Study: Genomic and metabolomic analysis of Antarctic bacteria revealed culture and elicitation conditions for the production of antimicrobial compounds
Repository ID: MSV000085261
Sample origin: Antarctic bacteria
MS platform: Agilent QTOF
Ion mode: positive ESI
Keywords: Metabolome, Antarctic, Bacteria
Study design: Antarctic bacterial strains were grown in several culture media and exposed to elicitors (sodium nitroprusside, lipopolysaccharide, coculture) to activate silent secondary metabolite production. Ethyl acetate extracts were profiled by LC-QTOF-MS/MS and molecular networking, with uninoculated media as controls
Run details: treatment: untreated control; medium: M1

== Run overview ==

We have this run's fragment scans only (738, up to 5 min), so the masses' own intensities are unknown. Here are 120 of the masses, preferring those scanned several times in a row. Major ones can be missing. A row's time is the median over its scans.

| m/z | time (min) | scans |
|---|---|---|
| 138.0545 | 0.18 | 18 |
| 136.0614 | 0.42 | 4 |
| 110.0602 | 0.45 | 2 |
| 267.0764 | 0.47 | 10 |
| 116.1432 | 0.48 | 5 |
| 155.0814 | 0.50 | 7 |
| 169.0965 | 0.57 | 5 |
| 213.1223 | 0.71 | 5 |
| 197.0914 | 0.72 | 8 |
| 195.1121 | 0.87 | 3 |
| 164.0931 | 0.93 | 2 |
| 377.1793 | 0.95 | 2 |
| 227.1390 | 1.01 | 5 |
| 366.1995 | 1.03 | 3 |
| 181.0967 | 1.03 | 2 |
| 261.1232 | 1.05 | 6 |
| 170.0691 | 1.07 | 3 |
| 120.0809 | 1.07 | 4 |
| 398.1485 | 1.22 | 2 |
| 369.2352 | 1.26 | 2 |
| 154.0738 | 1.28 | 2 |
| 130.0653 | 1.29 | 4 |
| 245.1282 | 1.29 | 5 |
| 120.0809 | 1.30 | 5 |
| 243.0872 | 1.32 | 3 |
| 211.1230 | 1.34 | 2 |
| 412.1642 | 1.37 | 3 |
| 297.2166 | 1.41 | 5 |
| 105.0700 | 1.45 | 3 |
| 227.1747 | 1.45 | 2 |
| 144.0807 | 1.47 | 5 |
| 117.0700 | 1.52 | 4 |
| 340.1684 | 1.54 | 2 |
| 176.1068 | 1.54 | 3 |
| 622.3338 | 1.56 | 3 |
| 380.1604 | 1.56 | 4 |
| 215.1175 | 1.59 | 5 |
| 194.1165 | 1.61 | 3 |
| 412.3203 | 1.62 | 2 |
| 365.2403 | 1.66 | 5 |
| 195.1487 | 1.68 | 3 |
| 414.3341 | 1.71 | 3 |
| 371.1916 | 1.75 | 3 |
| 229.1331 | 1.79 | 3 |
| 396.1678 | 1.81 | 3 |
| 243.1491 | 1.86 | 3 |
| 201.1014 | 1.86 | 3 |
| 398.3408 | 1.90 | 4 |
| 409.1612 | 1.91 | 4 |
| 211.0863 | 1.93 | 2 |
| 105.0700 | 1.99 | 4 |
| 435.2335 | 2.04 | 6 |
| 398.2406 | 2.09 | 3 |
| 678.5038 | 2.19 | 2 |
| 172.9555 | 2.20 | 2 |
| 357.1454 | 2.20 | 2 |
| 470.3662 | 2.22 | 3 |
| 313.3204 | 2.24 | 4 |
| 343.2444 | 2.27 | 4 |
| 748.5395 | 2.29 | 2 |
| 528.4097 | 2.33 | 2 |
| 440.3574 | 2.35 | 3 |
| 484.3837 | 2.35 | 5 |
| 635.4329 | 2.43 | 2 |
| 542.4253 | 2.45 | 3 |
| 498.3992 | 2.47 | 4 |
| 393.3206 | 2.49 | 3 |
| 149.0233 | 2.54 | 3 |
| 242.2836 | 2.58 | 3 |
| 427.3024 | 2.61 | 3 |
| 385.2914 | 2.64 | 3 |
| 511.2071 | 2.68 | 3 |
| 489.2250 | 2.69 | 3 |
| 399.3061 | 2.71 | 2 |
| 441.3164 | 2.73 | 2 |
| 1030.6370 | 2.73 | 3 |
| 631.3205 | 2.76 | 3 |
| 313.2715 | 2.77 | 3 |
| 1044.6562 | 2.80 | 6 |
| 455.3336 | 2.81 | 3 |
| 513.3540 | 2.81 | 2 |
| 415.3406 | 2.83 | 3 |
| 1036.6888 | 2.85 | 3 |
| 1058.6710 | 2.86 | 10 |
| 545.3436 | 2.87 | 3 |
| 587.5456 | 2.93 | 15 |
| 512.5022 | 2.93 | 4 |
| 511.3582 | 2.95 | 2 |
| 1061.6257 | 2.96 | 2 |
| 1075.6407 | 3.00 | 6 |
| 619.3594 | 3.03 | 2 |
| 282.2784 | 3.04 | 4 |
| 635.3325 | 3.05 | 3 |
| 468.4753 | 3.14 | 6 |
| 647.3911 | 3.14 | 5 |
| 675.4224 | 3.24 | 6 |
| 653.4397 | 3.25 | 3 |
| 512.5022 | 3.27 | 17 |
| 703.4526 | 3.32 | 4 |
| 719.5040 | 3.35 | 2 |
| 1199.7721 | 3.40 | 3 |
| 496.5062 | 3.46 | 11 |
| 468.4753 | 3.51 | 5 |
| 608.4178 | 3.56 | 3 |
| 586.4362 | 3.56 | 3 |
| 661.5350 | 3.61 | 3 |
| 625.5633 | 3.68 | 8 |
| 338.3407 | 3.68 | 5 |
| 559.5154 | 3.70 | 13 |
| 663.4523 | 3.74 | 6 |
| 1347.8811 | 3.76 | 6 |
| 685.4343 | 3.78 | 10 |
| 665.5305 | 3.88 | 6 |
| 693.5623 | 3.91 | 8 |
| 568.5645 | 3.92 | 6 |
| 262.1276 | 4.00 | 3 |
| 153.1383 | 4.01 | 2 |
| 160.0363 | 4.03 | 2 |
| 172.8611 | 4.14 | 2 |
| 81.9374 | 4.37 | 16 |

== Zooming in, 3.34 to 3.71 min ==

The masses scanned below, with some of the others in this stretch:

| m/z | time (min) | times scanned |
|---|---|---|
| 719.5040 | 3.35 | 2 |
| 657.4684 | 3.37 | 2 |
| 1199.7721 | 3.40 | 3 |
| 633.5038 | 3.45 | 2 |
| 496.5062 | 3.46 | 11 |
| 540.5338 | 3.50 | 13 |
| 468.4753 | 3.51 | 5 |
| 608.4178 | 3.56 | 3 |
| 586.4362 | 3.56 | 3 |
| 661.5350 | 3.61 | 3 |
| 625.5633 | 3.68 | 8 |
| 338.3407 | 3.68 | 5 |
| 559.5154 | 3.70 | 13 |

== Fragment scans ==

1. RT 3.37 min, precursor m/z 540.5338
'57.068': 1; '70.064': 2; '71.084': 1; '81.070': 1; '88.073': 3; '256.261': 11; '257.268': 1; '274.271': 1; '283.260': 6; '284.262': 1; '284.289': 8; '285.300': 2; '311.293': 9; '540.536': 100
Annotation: The ion is C34H70NO3+.
Peak formulas, by exact mass:
- 540.536 precursor
- 311.293 C20H39O2+
- 283.260 C18H35O2+
- 274.271 C16H36NO2+
- 256.261 C16H34NO+
- 81.070 C6H9+
- 71.084 C5H11+
- 70.064 C4H8N+
- 57.068 C4H9+

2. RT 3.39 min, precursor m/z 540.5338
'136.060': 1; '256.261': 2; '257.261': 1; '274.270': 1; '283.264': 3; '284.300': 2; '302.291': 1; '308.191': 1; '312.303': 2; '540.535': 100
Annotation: Ion formula probably C34H70NO3+.

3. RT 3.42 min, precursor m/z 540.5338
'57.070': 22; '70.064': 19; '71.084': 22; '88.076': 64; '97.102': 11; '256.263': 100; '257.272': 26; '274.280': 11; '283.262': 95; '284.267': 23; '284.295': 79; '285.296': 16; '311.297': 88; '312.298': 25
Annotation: The ion is C34H70NO3+.
Peak formulas, by exact mass:
- 284.295 C18H38NO+
- 283.262 C18H35O2+
- 256.263 C16H34NO+
- 97.102 C7H13+
- 88.076 C4H10NO+
- 71.084 C5H11+
- 70.064 C4H8N+
- 57.070 C4H9+

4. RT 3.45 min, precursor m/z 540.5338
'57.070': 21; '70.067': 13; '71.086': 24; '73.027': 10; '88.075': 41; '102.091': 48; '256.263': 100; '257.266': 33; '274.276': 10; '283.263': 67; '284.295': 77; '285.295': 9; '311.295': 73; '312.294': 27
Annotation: The ion is C34H70NO3+.
Peak formulas, by exact mass:
- 311.295 C20H39O2+
- 284.295 C18H38NO+
- 283.263 C18H35O2+
- 256.263 C16H34NO+
- 102.091 C5H12NO+
- 88.075 C4H10NO+
- 73.027 C3H5O2+
- 71.086 C5H11+
- 57.070 C4H9+

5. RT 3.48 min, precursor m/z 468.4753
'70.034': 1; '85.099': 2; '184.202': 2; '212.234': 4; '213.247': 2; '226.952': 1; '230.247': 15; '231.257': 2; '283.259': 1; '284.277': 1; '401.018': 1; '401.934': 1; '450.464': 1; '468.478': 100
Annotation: Ion C30H62NO2+, likely [M+H]+ of C30H61NO2; structure open. Class: Fatty Acyls. A better scan would help confirm this.
Peak formulas, by exact mass:
- 468.478 precursor
- 450.464 C30H60NO+ loss of H2O
- 230.247 C14H32NO+
- 212.234 C14H30N+

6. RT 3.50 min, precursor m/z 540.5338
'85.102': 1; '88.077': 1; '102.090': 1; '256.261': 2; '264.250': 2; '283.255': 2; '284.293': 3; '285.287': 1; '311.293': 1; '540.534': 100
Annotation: Ion formula probably C34H70NO3+.
Peak formulas, by exact mass:
- 540.534 precursor
- 311.293 C20H39O2+
- 284.293 C18H38NO+
- 256.261 C16H34NO+
- 102.090 C5H12NO+
- 85.102 C6H13+
Possible structures for C34H69NO3 [M+H]+ (probability):
- 2-[dodecyl(2-hydroxyethyl)amino]ethyl octadecanoate, CCCCCCCCCCCCCCCCCC(=O)OCCN(CCO)CCCCCCCCCCCC 0.08
- N-[(2S,3S,5S)-3,5-dihydroxyoctadecan-2-yl]hexadecanamide, CCCCCCCCCCCCCCCC(=O)NC(C)C(O)CC(O)CCCCCCCCCCCCC 0.04
- other 0.88

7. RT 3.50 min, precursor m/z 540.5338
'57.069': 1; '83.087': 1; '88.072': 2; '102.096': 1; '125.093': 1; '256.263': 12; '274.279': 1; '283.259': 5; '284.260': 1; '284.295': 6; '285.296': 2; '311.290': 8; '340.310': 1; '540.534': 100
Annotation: The ion is C34H70NO3+.
Peak formulas, by exact mass:
- 540.534 precursor
- 311.290 C20H39O2+
- 284.295 C18H38NO+
- 256.263 C16H34NO+
- 83.087 C6H11+
- 57.069 C4H9+

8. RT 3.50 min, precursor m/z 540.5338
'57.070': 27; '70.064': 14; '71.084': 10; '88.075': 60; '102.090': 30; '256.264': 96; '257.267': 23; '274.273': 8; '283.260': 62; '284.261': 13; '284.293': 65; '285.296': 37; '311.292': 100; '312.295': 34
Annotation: The ion is C34H70NO3+.
Peak formulas, by exact mass:
- 311.292 C20H39O2+
- 284.293 C18H38NO+
- 283.260 C18H35O2+
- 274.273 C16H36NO2+
- 256.264 C16H34NO+
- 102.090 C5H12NO+
- 88.075 C4H10NO+
- 71.084 C5H11+
- 70.064 C4H8N+
- 57.070 C4H9+

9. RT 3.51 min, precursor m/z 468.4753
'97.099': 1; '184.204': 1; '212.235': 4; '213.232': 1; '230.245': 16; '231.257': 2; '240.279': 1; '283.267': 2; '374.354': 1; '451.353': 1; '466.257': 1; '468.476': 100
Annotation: Ion C30H62NO2+, likely [M+H]+ of C30H61NO2; structure open. Class: Fatty Acyls.
Peak formulas, by exact mass:
- 468.476 precursor
- 230.245 C14H32NO+
- 212.235 C14H30N+
- 184.204 C12H26N+
- 97.099 C7H13+

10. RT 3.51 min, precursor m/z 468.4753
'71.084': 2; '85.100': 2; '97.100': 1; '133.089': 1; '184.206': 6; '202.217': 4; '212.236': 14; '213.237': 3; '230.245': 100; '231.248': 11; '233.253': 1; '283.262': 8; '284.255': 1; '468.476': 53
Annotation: Ion C30H62NO2+, likely [M+H]+ of C30H61NO2; structure open. Class: Fatty Acyls.
Peak formulas, by exact mass:
- 468.476 precursor
- 283.262 C18H35O2+
- 230.245 C14H32NO+
- 212.236 C14H30N+
- 184.206 C12H26N+

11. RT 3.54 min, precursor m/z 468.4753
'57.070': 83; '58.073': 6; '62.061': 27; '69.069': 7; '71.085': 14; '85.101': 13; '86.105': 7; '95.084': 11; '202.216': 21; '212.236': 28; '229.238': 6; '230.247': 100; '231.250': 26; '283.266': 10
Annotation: Ion C30H62NO2+, likely [M+H]+ of C30H61NO2; structure open. Class: Fatty Acyls.
Peak formulas, by exact mass:
- 230.247 C14H32NO+
- 212.236 C14H30N+
- 202.216 C12H28NO+
- 95.084 C7H11+
- 85.101 C6H13+
- 71.085 C5H11+
- 69.069 C5H9+
- 62.061 C2H8NO+
- 57.070 C4H9+

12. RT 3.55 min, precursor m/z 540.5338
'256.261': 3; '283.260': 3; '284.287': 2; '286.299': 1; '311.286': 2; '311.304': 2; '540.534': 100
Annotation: The ion is C34H70NO3+. A better scan would help confirm this.

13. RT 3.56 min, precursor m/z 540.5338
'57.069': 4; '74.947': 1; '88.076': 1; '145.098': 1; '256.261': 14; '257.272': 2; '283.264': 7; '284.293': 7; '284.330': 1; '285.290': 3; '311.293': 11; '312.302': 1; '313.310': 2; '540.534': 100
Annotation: The ion is C34H70NO3+.
Peak formulas, by exact mass:
- 540.534 precursor
- 313.310 C20H41O2+
- 311.293 C20H39O2+
- 284.330 C19H42N+
- 284.293 C18H38NO+
- 283.264 C18H35O2+
- 256.261 C16H34NO+
- 88.076 C4H10NO+
- 57.069 C4H9+

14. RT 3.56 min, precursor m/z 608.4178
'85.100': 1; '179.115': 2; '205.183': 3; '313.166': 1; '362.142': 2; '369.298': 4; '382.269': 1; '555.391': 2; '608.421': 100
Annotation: Ion formula probably C36H60NNaO3P+. This ion alone may not settle the call.

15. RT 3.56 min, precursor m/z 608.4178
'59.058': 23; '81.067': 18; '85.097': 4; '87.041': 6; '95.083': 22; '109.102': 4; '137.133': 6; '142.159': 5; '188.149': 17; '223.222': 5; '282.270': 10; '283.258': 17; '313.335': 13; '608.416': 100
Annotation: Ion formula probably C36H60NNaO3P+. This ion alone may not settle the call.

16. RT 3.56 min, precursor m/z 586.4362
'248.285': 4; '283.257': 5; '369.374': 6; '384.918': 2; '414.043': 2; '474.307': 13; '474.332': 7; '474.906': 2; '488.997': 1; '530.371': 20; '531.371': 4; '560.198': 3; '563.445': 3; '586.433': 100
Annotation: Ion formula probably C36H61NO3P+. A better scan would help confirm this.

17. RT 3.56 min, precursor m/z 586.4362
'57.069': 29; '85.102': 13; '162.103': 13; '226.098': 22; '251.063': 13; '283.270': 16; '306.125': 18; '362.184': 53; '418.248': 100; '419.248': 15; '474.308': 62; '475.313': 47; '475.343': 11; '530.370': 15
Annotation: Ion C36H61NO3P+, likely [M+H]+ of C36H60NO3P; structure open.
Peak formulas, by exact mass:
- 530.370 C32H53NO3P+ loss of C4H8
- 474.308 C28H45NO3P+
- 418.248 C24H37NO3P+
- 362.184 C20H29NO3P+
- 85.102 C6H13+
- 57.069 C4H9+
Possible structures for C36H60NO3P [M+H]+ (probability):
- CCCCN(CCCC)P(=O)(Oc1ccc(C(C)(C)C)cc1C(C)(C)C)Oc1ccc(C(C)(C)C)cc1C(C)(C)C (in silico) 0.11
- CC(C)(C)c1cc(C(C)(C)C)c(OP(N)(=O)Oc2c(C(C)(C)C)cc(C(C)(C)C)cc2C(C)(C)C)c(C(C)(C)C)c1 (in silico) 0.03
- other 0.86

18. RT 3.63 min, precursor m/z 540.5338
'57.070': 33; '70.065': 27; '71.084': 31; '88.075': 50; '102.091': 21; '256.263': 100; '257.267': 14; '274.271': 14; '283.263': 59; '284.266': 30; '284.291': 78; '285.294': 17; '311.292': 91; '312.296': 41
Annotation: The ion is C34H70NO3+.
Peak formulas, by exact mass:
- 311.292 C20H39O2+
- 284.291 C18H38NO+
- 283.263 C18H35O2+
- 274.271 C16H36NO2+
- 256.263 C16H34NO+
- 102.091 C5H12NO+
- 88.075 C4H10NO+
- 71.084 C5H11+
- 70.065 C4H8N+
- 57.070 C4H9+

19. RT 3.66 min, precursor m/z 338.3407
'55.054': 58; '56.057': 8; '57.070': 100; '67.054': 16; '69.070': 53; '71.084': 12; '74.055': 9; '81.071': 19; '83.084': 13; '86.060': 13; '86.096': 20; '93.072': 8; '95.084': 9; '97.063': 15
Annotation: Ion C22H44NO+, likely [M+H]+ of C22H43NO; structure open.
Peak formulas, by exact mass:
- 95.084 C7H11+
- 86.096 C5H12N+
- 86.060 C4H8NO+
- 83.084 C6H11+
- 81.071 C6H9+
- 71.084 C5H11+
- 69.070 C5H9+
- 67.054 C5H7+
- 57.070 C4H9+
- 55.054 C4H7+

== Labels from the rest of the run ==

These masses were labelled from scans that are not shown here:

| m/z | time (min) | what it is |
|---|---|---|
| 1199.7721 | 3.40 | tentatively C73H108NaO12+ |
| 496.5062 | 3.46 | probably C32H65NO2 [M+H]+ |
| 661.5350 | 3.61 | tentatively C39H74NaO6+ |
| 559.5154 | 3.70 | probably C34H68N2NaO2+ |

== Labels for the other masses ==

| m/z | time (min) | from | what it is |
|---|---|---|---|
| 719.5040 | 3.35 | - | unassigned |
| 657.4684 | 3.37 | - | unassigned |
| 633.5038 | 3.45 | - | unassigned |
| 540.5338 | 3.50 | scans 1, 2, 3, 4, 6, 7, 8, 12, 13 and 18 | C34H70NO3+ |
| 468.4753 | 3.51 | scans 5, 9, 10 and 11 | probably C30H61NO2 [M+H]+ |
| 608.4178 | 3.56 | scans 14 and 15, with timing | probably [M+Na]+ of the molecule that gives 586.4362 (C36H60NO3P) |
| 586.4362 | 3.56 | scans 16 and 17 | probably C36H60NO3P [M+H]+ |
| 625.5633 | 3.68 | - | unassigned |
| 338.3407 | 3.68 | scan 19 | probably C22H43NO [M+H]+ |

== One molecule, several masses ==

- At 3.56 min, 2 masses probably come from one molecule, C36H60NO3P: 586.4362 [M+H]+ and 608.4178 [M+Na]+.